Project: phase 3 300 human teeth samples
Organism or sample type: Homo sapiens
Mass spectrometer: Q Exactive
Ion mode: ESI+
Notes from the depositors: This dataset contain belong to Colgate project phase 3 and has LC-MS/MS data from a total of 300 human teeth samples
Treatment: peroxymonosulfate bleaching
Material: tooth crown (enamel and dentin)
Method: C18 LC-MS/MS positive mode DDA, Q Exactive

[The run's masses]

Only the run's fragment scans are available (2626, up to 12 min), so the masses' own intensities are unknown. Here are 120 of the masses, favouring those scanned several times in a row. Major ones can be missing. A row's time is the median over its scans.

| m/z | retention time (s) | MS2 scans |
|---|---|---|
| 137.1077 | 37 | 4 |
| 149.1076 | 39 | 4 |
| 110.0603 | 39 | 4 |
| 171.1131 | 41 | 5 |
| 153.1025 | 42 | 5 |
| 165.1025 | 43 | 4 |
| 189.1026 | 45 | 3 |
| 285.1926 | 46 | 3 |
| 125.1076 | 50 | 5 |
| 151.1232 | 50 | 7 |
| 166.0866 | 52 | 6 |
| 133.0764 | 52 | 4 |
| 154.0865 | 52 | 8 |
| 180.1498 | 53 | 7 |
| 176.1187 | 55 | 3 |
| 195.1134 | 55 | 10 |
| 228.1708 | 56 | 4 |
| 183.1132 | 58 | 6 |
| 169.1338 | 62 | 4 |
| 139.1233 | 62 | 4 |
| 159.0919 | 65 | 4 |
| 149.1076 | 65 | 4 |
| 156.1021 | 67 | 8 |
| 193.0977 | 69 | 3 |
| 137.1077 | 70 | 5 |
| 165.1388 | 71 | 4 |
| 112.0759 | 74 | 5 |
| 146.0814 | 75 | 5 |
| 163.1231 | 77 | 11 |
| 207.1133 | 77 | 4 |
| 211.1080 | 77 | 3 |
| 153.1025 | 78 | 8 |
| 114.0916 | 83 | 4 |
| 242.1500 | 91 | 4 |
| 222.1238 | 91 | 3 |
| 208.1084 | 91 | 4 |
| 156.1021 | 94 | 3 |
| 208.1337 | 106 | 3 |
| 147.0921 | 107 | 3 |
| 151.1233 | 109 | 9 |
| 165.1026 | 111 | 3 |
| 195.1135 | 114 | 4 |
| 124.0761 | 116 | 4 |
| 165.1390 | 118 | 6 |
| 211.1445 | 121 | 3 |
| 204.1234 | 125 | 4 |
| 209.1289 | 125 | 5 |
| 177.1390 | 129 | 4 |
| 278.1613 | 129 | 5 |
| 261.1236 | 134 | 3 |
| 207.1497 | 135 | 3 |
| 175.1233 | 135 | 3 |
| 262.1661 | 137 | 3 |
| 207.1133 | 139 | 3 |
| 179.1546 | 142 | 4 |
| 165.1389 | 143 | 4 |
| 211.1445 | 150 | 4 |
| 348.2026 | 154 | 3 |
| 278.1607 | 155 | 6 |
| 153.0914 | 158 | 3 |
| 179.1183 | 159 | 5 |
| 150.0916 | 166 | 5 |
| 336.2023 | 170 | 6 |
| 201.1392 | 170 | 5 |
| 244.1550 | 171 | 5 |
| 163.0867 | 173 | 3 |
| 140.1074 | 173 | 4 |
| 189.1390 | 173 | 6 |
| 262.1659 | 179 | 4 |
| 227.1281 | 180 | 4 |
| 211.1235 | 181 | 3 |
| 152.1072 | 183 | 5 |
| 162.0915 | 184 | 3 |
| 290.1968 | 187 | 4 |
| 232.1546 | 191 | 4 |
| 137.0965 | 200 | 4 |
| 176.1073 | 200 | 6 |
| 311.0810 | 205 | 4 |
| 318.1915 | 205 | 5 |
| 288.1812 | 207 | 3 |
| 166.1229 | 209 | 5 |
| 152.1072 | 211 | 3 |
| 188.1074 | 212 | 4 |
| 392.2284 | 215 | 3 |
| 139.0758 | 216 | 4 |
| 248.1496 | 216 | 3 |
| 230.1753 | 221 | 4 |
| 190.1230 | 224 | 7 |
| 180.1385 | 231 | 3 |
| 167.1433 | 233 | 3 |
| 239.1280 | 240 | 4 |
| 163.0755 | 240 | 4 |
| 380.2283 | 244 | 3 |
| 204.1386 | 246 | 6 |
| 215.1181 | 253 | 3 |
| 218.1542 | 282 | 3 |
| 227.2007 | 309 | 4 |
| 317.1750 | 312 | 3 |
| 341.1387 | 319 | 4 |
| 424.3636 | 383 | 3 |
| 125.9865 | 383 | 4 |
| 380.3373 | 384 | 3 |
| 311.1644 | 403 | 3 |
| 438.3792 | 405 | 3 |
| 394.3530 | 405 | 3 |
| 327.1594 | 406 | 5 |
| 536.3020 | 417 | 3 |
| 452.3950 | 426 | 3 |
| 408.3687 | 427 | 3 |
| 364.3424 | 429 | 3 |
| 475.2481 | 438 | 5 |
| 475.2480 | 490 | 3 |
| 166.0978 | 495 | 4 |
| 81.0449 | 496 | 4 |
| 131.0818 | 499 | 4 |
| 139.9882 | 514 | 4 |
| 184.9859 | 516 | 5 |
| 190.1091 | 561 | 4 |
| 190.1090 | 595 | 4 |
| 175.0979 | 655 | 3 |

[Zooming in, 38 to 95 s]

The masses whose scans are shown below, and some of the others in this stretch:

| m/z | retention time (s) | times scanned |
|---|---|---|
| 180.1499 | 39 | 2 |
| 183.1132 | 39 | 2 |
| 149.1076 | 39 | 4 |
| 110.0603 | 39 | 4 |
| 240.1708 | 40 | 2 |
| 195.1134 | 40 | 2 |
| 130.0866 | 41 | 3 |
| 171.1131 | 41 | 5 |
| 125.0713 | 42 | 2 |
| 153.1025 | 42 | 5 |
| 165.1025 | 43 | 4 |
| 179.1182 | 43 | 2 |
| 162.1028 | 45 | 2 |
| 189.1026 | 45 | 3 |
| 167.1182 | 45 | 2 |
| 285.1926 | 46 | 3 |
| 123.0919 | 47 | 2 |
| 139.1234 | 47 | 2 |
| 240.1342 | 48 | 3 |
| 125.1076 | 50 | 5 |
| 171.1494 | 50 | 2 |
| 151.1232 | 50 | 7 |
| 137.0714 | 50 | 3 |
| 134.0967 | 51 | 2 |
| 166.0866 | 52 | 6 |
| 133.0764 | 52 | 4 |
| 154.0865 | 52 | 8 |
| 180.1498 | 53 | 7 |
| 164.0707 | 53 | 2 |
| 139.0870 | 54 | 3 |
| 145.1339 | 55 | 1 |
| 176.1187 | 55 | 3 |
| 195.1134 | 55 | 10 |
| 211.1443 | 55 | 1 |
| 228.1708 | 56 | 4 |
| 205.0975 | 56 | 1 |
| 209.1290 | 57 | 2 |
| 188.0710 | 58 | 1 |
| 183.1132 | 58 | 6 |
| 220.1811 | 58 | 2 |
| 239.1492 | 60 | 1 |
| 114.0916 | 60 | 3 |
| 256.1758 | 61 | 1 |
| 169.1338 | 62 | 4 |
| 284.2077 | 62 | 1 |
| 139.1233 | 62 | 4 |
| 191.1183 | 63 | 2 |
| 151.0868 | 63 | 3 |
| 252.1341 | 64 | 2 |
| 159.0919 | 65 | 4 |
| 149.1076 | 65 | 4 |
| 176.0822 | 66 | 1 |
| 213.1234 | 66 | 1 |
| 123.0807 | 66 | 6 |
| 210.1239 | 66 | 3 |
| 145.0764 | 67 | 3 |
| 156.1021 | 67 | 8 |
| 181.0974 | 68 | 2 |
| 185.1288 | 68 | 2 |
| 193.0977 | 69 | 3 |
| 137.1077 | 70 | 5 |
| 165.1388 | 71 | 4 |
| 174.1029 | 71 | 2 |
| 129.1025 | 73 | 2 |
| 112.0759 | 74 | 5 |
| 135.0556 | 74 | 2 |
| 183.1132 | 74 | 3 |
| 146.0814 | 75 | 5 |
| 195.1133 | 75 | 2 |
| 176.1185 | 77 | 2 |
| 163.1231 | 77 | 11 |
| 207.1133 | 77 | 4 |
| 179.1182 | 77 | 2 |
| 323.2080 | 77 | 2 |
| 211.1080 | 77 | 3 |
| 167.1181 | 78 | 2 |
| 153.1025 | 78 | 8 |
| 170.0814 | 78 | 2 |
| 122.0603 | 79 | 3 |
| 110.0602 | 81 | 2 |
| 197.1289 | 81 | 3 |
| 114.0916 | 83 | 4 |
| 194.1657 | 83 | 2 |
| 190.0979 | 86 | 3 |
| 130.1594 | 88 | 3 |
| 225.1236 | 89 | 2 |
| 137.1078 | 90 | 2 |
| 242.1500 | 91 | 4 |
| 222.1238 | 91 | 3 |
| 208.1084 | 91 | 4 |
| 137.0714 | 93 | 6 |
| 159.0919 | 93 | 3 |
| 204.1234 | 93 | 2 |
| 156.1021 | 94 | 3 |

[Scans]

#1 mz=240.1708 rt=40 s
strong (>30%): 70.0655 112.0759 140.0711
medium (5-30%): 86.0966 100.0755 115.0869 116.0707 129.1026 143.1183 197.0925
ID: Ion formula probably C12H22N3O2+.
Assigned peaks:
- m/z 143.1183 C7H15N2O+ loss of C5H7NO
- m/z 140.0711 C7H10NO2+
- m/z 129.1026 C6H13N2O+
- m/z 116.0707 C5H10NO2+
- m/z 115.0869 C5H11N2O+
- m/z 112.0759 C6H10NO+
- m/z 100.0755 C5H10NO+
- m/z 86.0966 C5H12N+
- m/z 70.0655 C4H8N+

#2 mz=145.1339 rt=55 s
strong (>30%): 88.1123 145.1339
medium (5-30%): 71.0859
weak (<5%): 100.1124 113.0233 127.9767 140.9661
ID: Ion C7H17N2O+, likely [M+H]+ of C7H16N2O; structure open. Class: Carboxylic acids and derivatives.
Assigned peaks:
- m/z 145.1339 C7H17N2O+ precursor
- m/z 88.1123 C5H14N+ loss of C2H3NO
- m/z 71.0859 C5H11+ loss of C2H6N2O

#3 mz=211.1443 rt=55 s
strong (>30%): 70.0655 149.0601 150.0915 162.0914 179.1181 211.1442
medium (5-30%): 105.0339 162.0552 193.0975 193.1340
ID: The ion is C11H19N2O2+.
Assigned peaks:
- m/z 211.1442 C11H19N2O2+ precursor
- m/z 193.1340 C11H17N2O+ loss of H2O
- m/z 179.1181 C10H15N2O+ loss of CH4O
- m/z 162.0914 C10H12NO+
- m/z 150.0915 C9H12NO+ loss of C2H7NO
- m/z 105.0339 C7H5O+
- m/z 70.0655 C4H8N+

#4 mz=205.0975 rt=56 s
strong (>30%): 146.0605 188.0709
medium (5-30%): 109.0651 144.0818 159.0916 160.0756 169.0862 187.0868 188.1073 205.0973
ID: Ion C11H13N2O2+, likely [M+H]+ of C11H12N2O2; structure open. Class: Indoles and derivatives.
Chance of each structure for C11H12N2O2 [M+H]+:
- 0.40 Tryptophan, NC(Cc1c[nH]c2ccccc12)C(=O)O
- 0.60 not listed
Assigned peaks:
- m/z 205.0973 C11H13N2O2+ precursor
- m/z 188.0709 C11H10NO2+ loss of NH3
- m/z 187.0868 C11H11N2O+ loss of H2O
- m/z 160.0756 C10H10NO+ loss of CH3NO
- m/z 159.0916 C10H11N2+ loss of CH2O2
- m/z 146.0605 C9H8NO+ loss of C2H5NO
- m/z 144.0818 C10H10N+ loss of CH3NO2
- m/z 109.0651 C7H9O+ loss of C4H4N2O

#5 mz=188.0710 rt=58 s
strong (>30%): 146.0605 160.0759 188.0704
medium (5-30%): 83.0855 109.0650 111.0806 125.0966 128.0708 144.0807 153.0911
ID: Appears at about the same time as scan 4, and the two masses fit one molecule, C11H12N2O2, as [M+H]+ there and [M+H-NH3]+ here. That would make the ion C11H10NO2+.
Assigned peaks:
- m/z 188.0704 C11H10NO2+ precursor
- m/z 160.0759 C10H10NO+ loss of CO
- m/z 146.0605 C9H8NO+ loss of C2H2O
- m/z 144.0807 C10H10N+ loss of CO2

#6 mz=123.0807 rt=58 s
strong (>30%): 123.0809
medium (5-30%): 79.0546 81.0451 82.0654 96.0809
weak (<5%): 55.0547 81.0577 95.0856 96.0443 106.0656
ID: The ion is C8H11O+. A better scan would help confirm this.

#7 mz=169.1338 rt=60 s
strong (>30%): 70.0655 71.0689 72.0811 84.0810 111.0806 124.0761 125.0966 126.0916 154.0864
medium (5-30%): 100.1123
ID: Ion formula probably C9H17N2O+.
Assigned peaks:
- m/z 126.0916 C7H12NO+ loss of C2H5N
- m/z 125.0966 C8H13O+ loss of CH4N2
- m/z 124.0761 C7H10NO+ loss of C2H7N
- m/z 111.0806 C7H11O+ loss of C2H6N2
- m/z 100.1123 C6H14N+ loss of C3H3NO
- m/z 84.0810 C5H10N+ loss of C4H7NO
- m/z 72.0811 C4H10N+ loss of C5H7NO
- m/z 70.0655 C4H8N+ loss of C5H9NO

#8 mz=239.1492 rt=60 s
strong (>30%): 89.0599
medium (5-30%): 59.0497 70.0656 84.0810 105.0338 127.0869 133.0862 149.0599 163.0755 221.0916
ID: Fragments with one fitting formula: 133.0862 C6H13O3+, 127.0869 C6H11N2O+, 89.0599 C4H9O2+, 84.0810 C5H10N+, 70.0656 C4H8N+, 59.0497 C3H7O+.

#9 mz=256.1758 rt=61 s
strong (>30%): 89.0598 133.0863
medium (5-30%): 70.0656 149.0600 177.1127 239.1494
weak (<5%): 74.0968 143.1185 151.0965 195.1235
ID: [M+NH4]+ of C10H22O6; best candidate, uncertain: pentaethylene glycol, OCCOCCOCCOCCOCCO.
Chance of each structure for C10H22O6 [M+NH4]+:
- 0.57 pentaethylene glycol, OCCOCCOCCOCCOCCO
- 0.43 not listed
Assigned peaks:
- m/z 239.1494 C10H23O6+ loss of NH3
- m/z 195.1235 C8H19O5+ loss of C2H7NO
- m/z 177.1127 C8H17O4+
- m/z 151.0965 C6H15O4+
- m/z 133.0863 C6H13O3+
- m/z 89.0598 C4H9O2+

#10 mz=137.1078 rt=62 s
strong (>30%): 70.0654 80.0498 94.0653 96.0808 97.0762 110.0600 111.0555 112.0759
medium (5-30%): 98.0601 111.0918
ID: Ion formula probably C8H13N2+.
Assigned peaks:
- m/z 111.0918 C6H11N2+ loss of C2H2
- m/z 97.0762 C5H9N2+ loss of C3H4
- m/z 96.0808 C6H10N+ loss of C2H3N
- m/z 94.0653 C6H8N+ loss of C2H5N
- m/z 80.0498 C5H6N+ loss of C3H7N
- m/z 70.0654 C4H8N+ loss of C4H5N

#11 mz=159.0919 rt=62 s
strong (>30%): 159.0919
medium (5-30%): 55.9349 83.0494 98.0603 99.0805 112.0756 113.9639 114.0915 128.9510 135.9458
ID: Ion formula probably C10H11N2+. A better scan would help confirm this.

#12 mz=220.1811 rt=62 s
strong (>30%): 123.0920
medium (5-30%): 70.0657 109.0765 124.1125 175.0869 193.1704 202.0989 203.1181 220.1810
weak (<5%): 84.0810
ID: Ion formula probably C13H22N3+.
Assigned peaks:
- m/z 220.1810 C13H22N3+ precursor
- m/z 193.1704 C12H21N2+ loss of HCN
- m/z 124.1125 C8H14N+ loss of C5H8N2
- m/z 123.0920 C7H11N2+ loss of C6H11N
- m/z 109.0765 C6H9N2+
- m/z 84.0810 C5H10N+
- m/z 70.0657 C4H8N+

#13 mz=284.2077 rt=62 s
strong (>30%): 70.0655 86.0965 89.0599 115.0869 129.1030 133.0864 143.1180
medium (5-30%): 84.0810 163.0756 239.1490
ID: The ion is C12H30NO6+. A better scan would help confirm this.
Assigned peaks:
- m/z 239.1490 C10H23O6+ loss of C2H7N
- m/z 133.0864 C6H13O3+
- m/z 89.0599 C4H9O2+

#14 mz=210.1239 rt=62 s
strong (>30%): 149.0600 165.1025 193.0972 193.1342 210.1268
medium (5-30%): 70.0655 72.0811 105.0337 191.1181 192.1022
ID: The ion is C10H16N3O2+.
Assigned peaks:
- m/z 193.0972 C10H13N2O2+ loss of NH3
- m/z 165.1025 C9H13N2O+ loss of CH3NO
- m/z 149.0600 C9H9O2+ loss of CH7N3
- m/z 105.0337 C7H5O+
- m/z 72.0811 C4H10N+
- m/z 70.0655 C4H8N+

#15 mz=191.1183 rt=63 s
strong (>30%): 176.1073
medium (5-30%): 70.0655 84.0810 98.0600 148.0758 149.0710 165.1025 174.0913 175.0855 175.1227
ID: Ion formula probably C11H15N2O+.
Assigned peaks:
- m/z 174.0913 C11H12NO+ loss of NH3
- m/z 165.1025 C9H13N2O+ loss of C2H2
- m/z 149.0710 C8H9N2O+ loss of C3H6
- m/z 148.0758 C9H10NO+ loss of C2H5N
- m/z 98.0600 C5H8NO+ loss of C6H7N
- m/z 84.0810 C5H10N+
- m/z 70.0655 C4H8N+

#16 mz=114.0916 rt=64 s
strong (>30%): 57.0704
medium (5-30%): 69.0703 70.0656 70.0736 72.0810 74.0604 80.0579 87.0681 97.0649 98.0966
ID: Ion C6H12NO+, likely [M+H]+ of C6H11NO; structure open.
Assigned peaks:
- m/z 97.0649 C6H9O+ loss of NH3
- m/z 74.0604 C3H8NO+ loss of C3H4
- m/z 72.0810 C4H10N+ loss of C2H2O
- m/z 70.0656 C4H8N+ loss of C2H4O
- m/z 69.0703 C5H9+ loss of CH3NO
- m/z 57.0704 C4H9+ loss of C2H3NO

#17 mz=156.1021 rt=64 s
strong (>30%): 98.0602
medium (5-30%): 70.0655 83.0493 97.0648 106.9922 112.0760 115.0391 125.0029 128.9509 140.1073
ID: Ion C8H14NO2+, likely [M+H]+ of C8H13NO2; structure open.
Assigned peaks:
- m/z 112.0760 C6H10NO+ loss of C2H4O
- m/z 98.0602 C5H8NO+ loss of C3H6O
- m/z 97.0648 C6H9O+ loss of C2H5NO
- m/z 83.0493 C5H7O+ loss of C3H7NO
- m/z 70.0655 C4H8N+ loss of C4H6O2

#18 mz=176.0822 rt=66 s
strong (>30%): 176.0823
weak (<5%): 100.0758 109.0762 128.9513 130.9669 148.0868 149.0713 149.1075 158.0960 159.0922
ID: The ion is C9H10N3O+. A better scan would help confirm this.

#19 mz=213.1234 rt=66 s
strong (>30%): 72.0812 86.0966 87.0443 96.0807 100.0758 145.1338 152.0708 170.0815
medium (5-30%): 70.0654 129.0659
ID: Ion formula probably C10H17N2O3+.
Assigned peaks:
- m/z 170.0815 C8H12NO3+ loss of C2H5N
- m/z 152.0708 C8H10NO2+ loss of C2H7NO
- m/z 129.0659 C5H9N2O2+ loss of C5H8O
- m/z 100.0758 C5H10NO+
- m/z 96.0807 C6H10N+
- m/z 87.0443 C4H7O2+
- m/z 86.0966 C5H12N+
- m/z 72.0812 C4H10N+
- m/z 70.0654 C4H8N+

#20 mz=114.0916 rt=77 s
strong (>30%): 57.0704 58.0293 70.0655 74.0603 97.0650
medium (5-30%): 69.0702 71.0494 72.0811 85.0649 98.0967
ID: The ion is C6H12NO+. Possibly formed in the source.
Assigned peaks:
- m/z 97.0650 C6H9O+ loss of NH3
- m/z 85.0649 C5H9O+ loss of CH3N
- m/z 74.0603 C3H8NO+ loss of C3H4
- m/z 72.0811 C4H10N+ loss of C2H2O
- m/z 71.0494 C4H7O+ loss of C2H5N
- m/z 70.0655 C4H8N+ loss of C2H4O
- m/z 69.0702 C5H9+ loss of CH3NO
- m/z 58.0293 C2H4NO+ loss of C4H8
- m/z 57.0704 C4H9+ loss of C2H3NO

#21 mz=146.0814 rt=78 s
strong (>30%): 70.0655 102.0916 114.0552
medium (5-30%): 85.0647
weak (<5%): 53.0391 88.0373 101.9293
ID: The ion is C6H12NO3+.
Assigned peaks:
- m/z 114.0552 C5H8NO2+ loss of CH4O
- m/z 102.0916 C5H12NO+ loss of CO2
- m/z 85.0647 C5H9O+ loss of CH3NO2
- m/z 70.0655 C4H8N+ loss of C2H4O3

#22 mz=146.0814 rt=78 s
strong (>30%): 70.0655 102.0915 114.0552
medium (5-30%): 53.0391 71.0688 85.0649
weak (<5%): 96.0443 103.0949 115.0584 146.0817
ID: Ion C6H12NO3+, likely [M+H]+ of C6H11NO3; structure open.
Assigned peaks:
- m/z 146.0817 C6H12NO3+ precursor
- m/z 114.0552 C5H8NO2+ loss of CH4O
- m/z 102.0915 C5H12NO+ loss of CO2
- m/z 85.0649 C5H9O+ loss of CH3NO2
- m/z 70.0655 C4H8N+ loss of C2H4O3
- m/z 53.0391 C4H5+ loss of C2H7NO3

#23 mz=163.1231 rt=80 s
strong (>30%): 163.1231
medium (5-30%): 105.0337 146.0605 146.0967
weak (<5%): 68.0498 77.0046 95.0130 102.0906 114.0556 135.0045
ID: Ion formula probably C10H15N2+. A better scan would help confirm this.

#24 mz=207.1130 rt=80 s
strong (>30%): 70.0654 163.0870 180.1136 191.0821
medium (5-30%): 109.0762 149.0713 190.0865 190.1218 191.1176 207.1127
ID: The ion is C11H15N2O2+.
Assigned peaks:
- m/z 207.1127 C11H15N2O2+ precursor
- m/z 191.0821 C10H11N2O2+ loss of CH4
- m/z 190.0865 C11H12NO2+ loss of NH3
- m/z 163.0870 C9H11N2O+ loss of C2H4O
- m/z 149.0713 C8H9N2O+ loss of C3H6O
- m/z 109.0762 C6H9N2+ loss of C5H6O2
- m/z 70.0654 C4H8N+

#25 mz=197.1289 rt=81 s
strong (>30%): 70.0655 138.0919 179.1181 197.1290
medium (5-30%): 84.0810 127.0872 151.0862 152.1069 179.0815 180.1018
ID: The ion is C10H17N2O2+.
Assigned peaks:
- m/z 197.1290 C10H17N2O2+ precursor
- m/z 180.1018 C10H14NO2+ loss of NH3
- m/z 179.1181 C10H15N2O+ loss of H2O
- m/z 152.1069 C9H14NO+ loss of CH3NO
- m/z 151.0862 C8H11N2O+ loss of C2H6O
- m/z 138.0919 C8H12NO+ loss of C2H5NO
- m/z 127.0872 C6H11N2O+ loss of C4H6O
- m/z 84.0810 C5H10N+
- m/z 70.0655 C4H8N+

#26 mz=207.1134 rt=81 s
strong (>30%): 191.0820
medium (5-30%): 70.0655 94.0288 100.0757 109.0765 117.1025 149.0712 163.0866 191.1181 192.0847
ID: The ion is C11H15N2O2+.
Assigned peaks:
- m/z 191.0820 C10H11N2O2+ loss of CH4
- m/z 163.0866 C9H11N2O+ loss of C2H4O
- m/z 149.0712 C8H9N2O+ loss of C3H6O
- m/z 109.0765 C6H9N2+ loss of C5H6O2
- m/z 100.0757 C5H10NO+
- m/z 94.0288 C5H4NO+
- m/z 70.0655 C4H8N+

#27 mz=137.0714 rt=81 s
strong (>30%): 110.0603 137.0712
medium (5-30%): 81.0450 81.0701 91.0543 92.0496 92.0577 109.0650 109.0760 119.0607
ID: The ion is C7H9N2O+.
Assigned peaks:
- m/z 137.0712 C7H9N2O+ precursor
- m/z 119.0607 C7H7N2+ loss of H2O
- m/z 110.0603 C6H8NO+ loss of HCN
- m/z 109.0760 C6H9N2+ loss of CO
- m/z 92.0496 C6H6N+ loss of CH3NO
- m/z 81.0701 C6H9+ loss of CN2O
- m/z 81.0450 C4H5N2+ loss of C3H4O

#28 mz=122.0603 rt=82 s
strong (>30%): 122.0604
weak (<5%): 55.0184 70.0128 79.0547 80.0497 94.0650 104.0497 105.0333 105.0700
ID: Ion C7H8NO+, likely [M+H]+ of C7H7NO; structure open.
Assigned peaks:
- m/z 122.0604 C7H8NO+ precursor
- m/z 105.0333 C7H5O+ loss of NH3
- m/z 104.0497 C7H6N+ loss of H2O
- m/z 94.0650 C6H8N+ loss of CO
- m/z 80.0497 C5H6N+ loss of C2H2O
- m/z 79.0547 C6H7+ loss of HNCO
- m/z 55.0184 C3H3O+ loss of C4H5N

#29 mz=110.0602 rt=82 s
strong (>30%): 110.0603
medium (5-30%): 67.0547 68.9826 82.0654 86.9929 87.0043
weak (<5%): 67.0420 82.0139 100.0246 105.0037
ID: The ion is C6H8NO+.
Assigned peaks:
- m/z 110.0603 C6H8NO+ precursor
- m/z 82.0654 C5H8N+ loss of CO
- m/z 67.0547 C5H7+ loss of HNCO

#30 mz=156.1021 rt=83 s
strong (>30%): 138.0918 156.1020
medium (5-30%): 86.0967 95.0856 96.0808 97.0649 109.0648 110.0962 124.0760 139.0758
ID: The ion is C8H14NO2+.
Assigned peaks:
- m/z 156.1020 C8H14NO2+ precursor
- m/z 139.0758 C8H11O2+ loss of NH3
- m/z 138.0918 C8H12NO+ loss of H2O
- m/z 124.0760 C7H10NO+ loss of CH4O
- m/z 110.0962 C7H12N+ loss of CH2O2
- m/z 109.0648 C7H9O+ loss of CH5NO
- m/z 97.0649 C6H9O+ loss of C2H5NO
- m/z 96.0808 C6H10N+ loss of C2H4O2
- m/z 95.0856 C7H11+ loss of CH3NO2
- m/z 86.0967 C5H12N+ loss of C3H2O2

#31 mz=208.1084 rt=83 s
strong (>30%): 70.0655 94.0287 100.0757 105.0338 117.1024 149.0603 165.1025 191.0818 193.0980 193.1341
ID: The ion is C10H14N3O2+.
Chance of each structure for C10H13N3O2 [M+H]+:
- 0.10 1-(1H-pyrrole-2-carbonyl)pyrrolidine-2-carboxamide, NC(=O)C1CCCN1C(=O)c1ccc[nH]1
- 0.07 N-(2-oxopiperidin-3-yl)-1H-pyrrole-2-carboxamide, O=C(NC1CCCNC1=O)c1ccc[nH]1
- 0.83 not listed
Assigned peaks:
- m/z 191.0818 C10H11N2O2+ loss of NH3
- m/z 165.1025 C9H13N2O+ loss of HNCO
- m/z 149.0603 C9H9O2+ loss of CH5N3
- m/z 105.0338 C7H5O+
- m/z 100.0757 C5H10NO+
- m/z 94.0287 C5H4NO+
- m/z 70.0655 C4H8N+

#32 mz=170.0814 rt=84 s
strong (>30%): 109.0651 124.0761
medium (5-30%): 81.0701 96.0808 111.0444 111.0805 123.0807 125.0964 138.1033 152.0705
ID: Ion C8H12NO3+, likely [M+H]+ of C8H11NO3; structure open.
Assigned peaks:
- m/z 152.0705 C8H10NO2+ loss of H2O
- m/z 124.0761 C7H10NO+ loss of CH2O2
- m/z 111.0805 C7H11O+ loss of CHNO2
- m/z 111.0444 C6H7O2+ loss of C2H5NO
- m/z 109.0651 C7H9O+ loss of CH3NO2
- m/z 96.0808 C6H10N+ loss of C2H2O3
- m/z 81.0701 C6H9+ loss of C2H3NO3

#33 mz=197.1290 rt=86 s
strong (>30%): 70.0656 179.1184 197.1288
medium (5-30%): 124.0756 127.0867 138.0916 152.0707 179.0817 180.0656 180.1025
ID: The ion is C10H17N2O2+.
Assigned peaks:
- m/z 197.1288 C10H17N2O2+ precursor
- m/z 180.1025 C10H14NO2+ loss of NH3
- m/z 179.1184 C10H15N2O+ loss of H2O
- m/z 152.0707 C8H10NO2+ loss of C2H7N
- m/z 138.0916 C8H12NO+ loss of C2H5NO
- m/z 127.0867 C6H11N2O+ loss of C4H6O
- m/z 124.0756 C7H10NO+ loss of C3H7NO
- m/z 70.0656 C4H8N+

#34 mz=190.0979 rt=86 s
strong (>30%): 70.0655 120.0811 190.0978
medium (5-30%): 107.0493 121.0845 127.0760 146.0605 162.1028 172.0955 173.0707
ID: The ion is C10H12N3O+.
Assigned peaks:
- m/z 190.0978 C10H12N3O+ precursor
- m/z 173.0707 C10H9N2O+ loss of NH3
- m/z 162.1028 C9H12N3+ loss of CO
- m/z 146.0605 C9H8NO+ loss of CH4N2
- m/z 120.0811 C8H10N+ loss of C2H2N2O
- m/z 107.0493 C7H7O+ loss of C3H5N3
- m/z 70.0655 C4H8N+

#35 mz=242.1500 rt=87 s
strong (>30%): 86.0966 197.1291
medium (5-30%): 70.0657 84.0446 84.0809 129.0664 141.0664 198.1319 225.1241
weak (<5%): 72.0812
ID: Ion C11H20N3O3+, likely [M+H]+ of C11H19N3O3; structure open.
Chance of each structure for C11H19N3O3 [M+H]+:
- 0.50 CC(C)CC1NC(=O)C(CCC(N)=O)NC1=O
- 0.14 CC(C)CC(NC(=O)C1CCC(=O)N1)C(N)=O
- 0.36 not listed
Assigned peaks:
- m/z 225.1241 C11H17N2O3+ loss of NH3
- m/z 197.1291 C10H17N2O2+ loss of CH3NO
- m/z 141.0664 C6H9N2O2+
- m/z 129.0664 C5H9N2O2+
- m/z 86.0966 C5H12N+
- m/z 84.0809 C5H10N+
- m/z 84.0446 C4H6NO+
- m/z 72.0812 C4H10N+
- m/z 70.0657 C4H8N+

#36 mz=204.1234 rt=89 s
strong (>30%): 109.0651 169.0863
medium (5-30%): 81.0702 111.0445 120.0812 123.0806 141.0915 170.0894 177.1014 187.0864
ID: Ion C9H18NO4+, likely [M+NH4]+ of C9H14O4; structure open. Class: Lactones.
Chance of each structure for C9H14O4 [M+NH4]+:
- 0.06 3-(2,2-dimethyl-5-oxooxolan-3-yl)propanoic acid, CC1(C)OC(=O)CC1CCC(=O)O
- 0.04 3-hydroxy-5,5-dimethyl-3-(2-oxopropyl)oxolan-2-one, CC(=O)CC1(O)CC(C)(C)OC1=O
- 0.90 not listed
Assigned peaks:
- m/z 169.0863 C9H13O3+ loss of H2O + NH3
- m/z 141.0915 C8H13O2+ loss of CH5NO2
- m/z 123.0806 C8H11O+
- m/z 111.0445 C6H7O2+
- m/z 109.0651 C7H9O+
- m/z 81.0702 C6H9+

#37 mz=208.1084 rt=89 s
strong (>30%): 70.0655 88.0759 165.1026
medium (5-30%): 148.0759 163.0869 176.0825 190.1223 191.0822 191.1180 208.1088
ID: Ion formula probably C10H14N3O2+.
Assigned peaks:
- m/z 208.1088 C10H14N3O2+ precursor
- m/z 191.0822 C10H11N2O2+ loss of NH3
- m/z 176.0825 C9H10N3O+ loss of CH4O
- m/z 165.1026 C9H13N2O+ loss of HNCO
- m/z 163.0869 C9H11N2O+ loss of CH3NO
- m/z 148.0759 C9H10NO+ loss of CH4N2O
- m/z 88.0759 C4H10NO+
- m/z 70.0655 C4H8N+

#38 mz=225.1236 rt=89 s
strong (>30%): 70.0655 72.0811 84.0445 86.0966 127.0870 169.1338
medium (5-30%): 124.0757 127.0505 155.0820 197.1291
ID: Comes out with scan 35, and together they fit one molecule, C11H19N3O3, as [M+H]+ there and [M+H-NH3]+ here. The ion is then C11H17N2O3+.
Assigned peaks:
- m/z 197.1291 C10H17N2O2+ loss of CO
- m/z 169.1338 C9H17N2O+ loss of C2O2
- m/z 155.0820 C7H11N2O2+ loss of C4H6O
- m/z 127.0870 C6H11N2O+ loss of C5H6O2
- m/z 127.0505 C5H7N2O2+ loss of C6H10O
- m/z 124.0757 C7H10NO+
- m/z 86.0966 C5H12N+
- m/z 84.0445 C4H6NO+
- m/z 72.0811 C4H10N+
- m/z 70.0655 C4H8N+

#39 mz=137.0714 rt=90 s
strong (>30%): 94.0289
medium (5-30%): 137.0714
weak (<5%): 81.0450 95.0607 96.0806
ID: The ion is C7H9N2O+.
Assigned peaks:
- m/z 137.0714 C7H9N2O+ precursor
- m/z 94.0289 C5H4NO+ loss of C2H5N

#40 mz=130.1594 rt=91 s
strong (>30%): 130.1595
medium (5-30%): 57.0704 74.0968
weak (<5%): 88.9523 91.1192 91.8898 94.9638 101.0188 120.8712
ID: The ion is C8H20N+.
Assigned peaks:
- m/z 130.1595 C8H20N+ precursor
- m/z 74.0968 C4H12N+ loss of C4H8
- m/z 57.0704 C4H9+ loss of C4H11N

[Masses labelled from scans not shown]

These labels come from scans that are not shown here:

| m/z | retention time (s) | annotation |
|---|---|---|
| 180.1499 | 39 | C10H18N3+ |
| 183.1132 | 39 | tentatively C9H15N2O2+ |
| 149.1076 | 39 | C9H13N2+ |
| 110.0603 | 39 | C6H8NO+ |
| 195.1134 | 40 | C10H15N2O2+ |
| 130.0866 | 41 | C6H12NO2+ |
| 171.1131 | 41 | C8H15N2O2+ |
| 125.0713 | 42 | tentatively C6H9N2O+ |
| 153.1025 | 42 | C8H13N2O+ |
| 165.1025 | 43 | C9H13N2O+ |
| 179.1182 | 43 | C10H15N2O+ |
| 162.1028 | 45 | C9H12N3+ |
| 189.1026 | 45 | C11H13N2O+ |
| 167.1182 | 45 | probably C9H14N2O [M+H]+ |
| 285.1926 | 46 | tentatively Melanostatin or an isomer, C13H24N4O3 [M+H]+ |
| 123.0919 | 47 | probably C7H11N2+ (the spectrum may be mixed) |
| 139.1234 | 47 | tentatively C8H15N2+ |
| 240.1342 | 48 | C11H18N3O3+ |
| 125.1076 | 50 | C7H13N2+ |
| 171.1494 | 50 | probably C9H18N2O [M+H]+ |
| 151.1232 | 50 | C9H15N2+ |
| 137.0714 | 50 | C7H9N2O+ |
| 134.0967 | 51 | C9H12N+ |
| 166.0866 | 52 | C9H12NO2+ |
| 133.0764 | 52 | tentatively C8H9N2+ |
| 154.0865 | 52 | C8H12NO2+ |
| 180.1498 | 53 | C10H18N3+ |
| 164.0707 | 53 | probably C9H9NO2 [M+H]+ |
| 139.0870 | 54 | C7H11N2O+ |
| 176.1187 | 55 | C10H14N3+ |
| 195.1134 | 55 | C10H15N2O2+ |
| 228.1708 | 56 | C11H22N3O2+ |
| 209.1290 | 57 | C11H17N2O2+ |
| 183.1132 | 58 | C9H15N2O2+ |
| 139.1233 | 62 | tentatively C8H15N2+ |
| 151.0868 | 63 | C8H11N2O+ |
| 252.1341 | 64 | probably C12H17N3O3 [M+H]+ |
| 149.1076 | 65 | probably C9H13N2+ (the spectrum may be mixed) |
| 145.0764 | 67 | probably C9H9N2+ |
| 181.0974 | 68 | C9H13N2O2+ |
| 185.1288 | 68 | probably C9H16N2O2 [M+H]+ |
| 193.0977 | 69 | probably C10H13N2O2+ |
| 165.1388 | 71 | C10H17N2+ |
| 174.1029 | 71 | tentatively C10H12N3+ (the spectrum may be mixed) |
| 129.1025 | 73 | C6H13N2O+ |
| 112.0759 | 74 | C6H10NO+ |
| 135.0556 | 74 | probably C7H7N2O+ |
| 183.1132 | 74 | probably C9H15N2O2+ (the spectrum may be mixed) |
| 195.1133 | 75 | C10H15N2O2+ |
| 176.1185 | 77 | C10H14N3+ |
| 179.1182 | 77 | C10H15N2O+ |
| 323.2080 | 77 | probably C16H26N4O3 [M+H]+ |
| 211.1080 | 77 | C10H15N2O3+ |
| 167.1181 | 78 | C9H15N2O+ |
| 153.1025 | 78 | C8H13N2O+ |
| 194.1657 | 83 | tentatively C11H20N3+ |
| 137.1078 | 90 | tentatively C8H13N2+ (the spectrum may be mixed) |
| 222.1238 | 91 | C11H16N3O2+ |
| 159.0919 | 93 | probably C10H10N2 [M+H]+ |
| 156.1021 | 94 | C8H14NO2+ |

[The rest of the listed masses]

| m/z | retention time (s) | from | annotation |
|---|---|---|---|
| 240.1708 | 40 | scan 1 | tentatively C12H22N3O2+ |
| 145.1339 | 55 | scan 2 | probably C7H16N2O [M+H]+ |
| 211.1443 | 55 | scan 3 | C11H19N2O2+ |
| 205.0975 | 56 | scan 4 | probably C11H12N2O2 [M+H]+ |
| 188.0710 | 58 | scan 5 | tentatively C11H10NO2+ |
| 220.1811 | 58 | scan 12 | tentatively C13H22N3+ |
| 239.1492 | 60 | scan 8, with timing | probably [M+H]+ of the molecule that gives 256.1758 (tentatively pentaethylene glycol), usually a lab contaminant |
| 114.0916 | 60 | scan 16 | probably C6H11NO [M+H]+ |
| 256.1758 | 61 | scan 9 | tentatively pentaethylene glycol, C10H22O6 [M+NH4]+, usually a lab contaminant |
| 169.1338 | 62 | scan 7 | tentatively C9H17N2O+ |
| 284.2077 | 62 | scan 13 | probably C12H30NO6+ |
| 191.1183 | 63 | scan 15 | tentatively C11H15N2O+ |
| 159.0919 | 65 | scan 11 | tentatively C10H11N2+ |
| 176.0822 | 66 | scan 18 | probably C9H10N3O+ |
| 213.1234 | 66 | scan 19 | tentatively C10H17N2O3+ |
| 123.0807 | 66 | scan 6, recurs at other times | probably C8H11O+ (perhaps background, or a peak's tail) |
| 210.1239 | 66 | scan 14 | C10H16N3O2+ |
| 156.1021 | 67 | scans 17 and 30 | probably C8H13NO2 [M+H]+ |
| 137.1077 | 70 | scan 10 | tentatively C8H13N2+ |
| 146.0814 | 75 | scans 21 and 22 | probably C6H11NO3 [M+H]+ |
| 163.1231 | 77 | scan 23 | tentatively C10H15N2+ |
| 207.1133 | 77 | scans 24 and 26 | C11H15N2O2+ |
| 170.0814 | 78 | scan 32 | probably C8H11NO3 [M+H]+ |
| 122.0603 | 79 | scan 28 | probably C7H7NO [M+H]+ |
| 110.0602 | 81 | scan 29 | C6H8NO+ |
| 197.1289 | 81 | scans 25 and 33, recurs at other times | C10H17N2O2+ (perhaps background, or a peak's tail) |
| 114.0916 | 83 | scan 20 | C6H12NO+ |
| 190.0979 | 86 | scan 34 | C10H12N3O+ |
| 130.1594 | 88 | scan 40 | C8H20N+ |
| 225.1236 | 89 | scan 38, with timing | probably [M+H-NH3]+ of the molecule that gives 242.1500 (C11H19N3O3) |
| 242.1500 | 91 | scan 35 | probably C11H19N3O3 [M+H]+ |
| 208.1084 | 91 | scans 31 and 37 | C10H14N3O2+ |
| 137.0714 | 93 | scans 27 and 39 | C7H9N2O+ |
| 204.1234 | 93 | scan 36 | probably C9H14O4 [M+NH4]+ |

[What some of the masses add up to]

- At 61 s, 2 masses probably come from one molecule, tentatively pentaethylene glycol (C10H22O6), usually a lab contaminant: 256.1758 [M+NH4]+ and 239.1492 [M+H]+.
- At 91 s, 2 masses probably come from one molecule, C11H19N3O3: 242.1500 [M+H]+ and 225.1236 [M+H-NH3]+.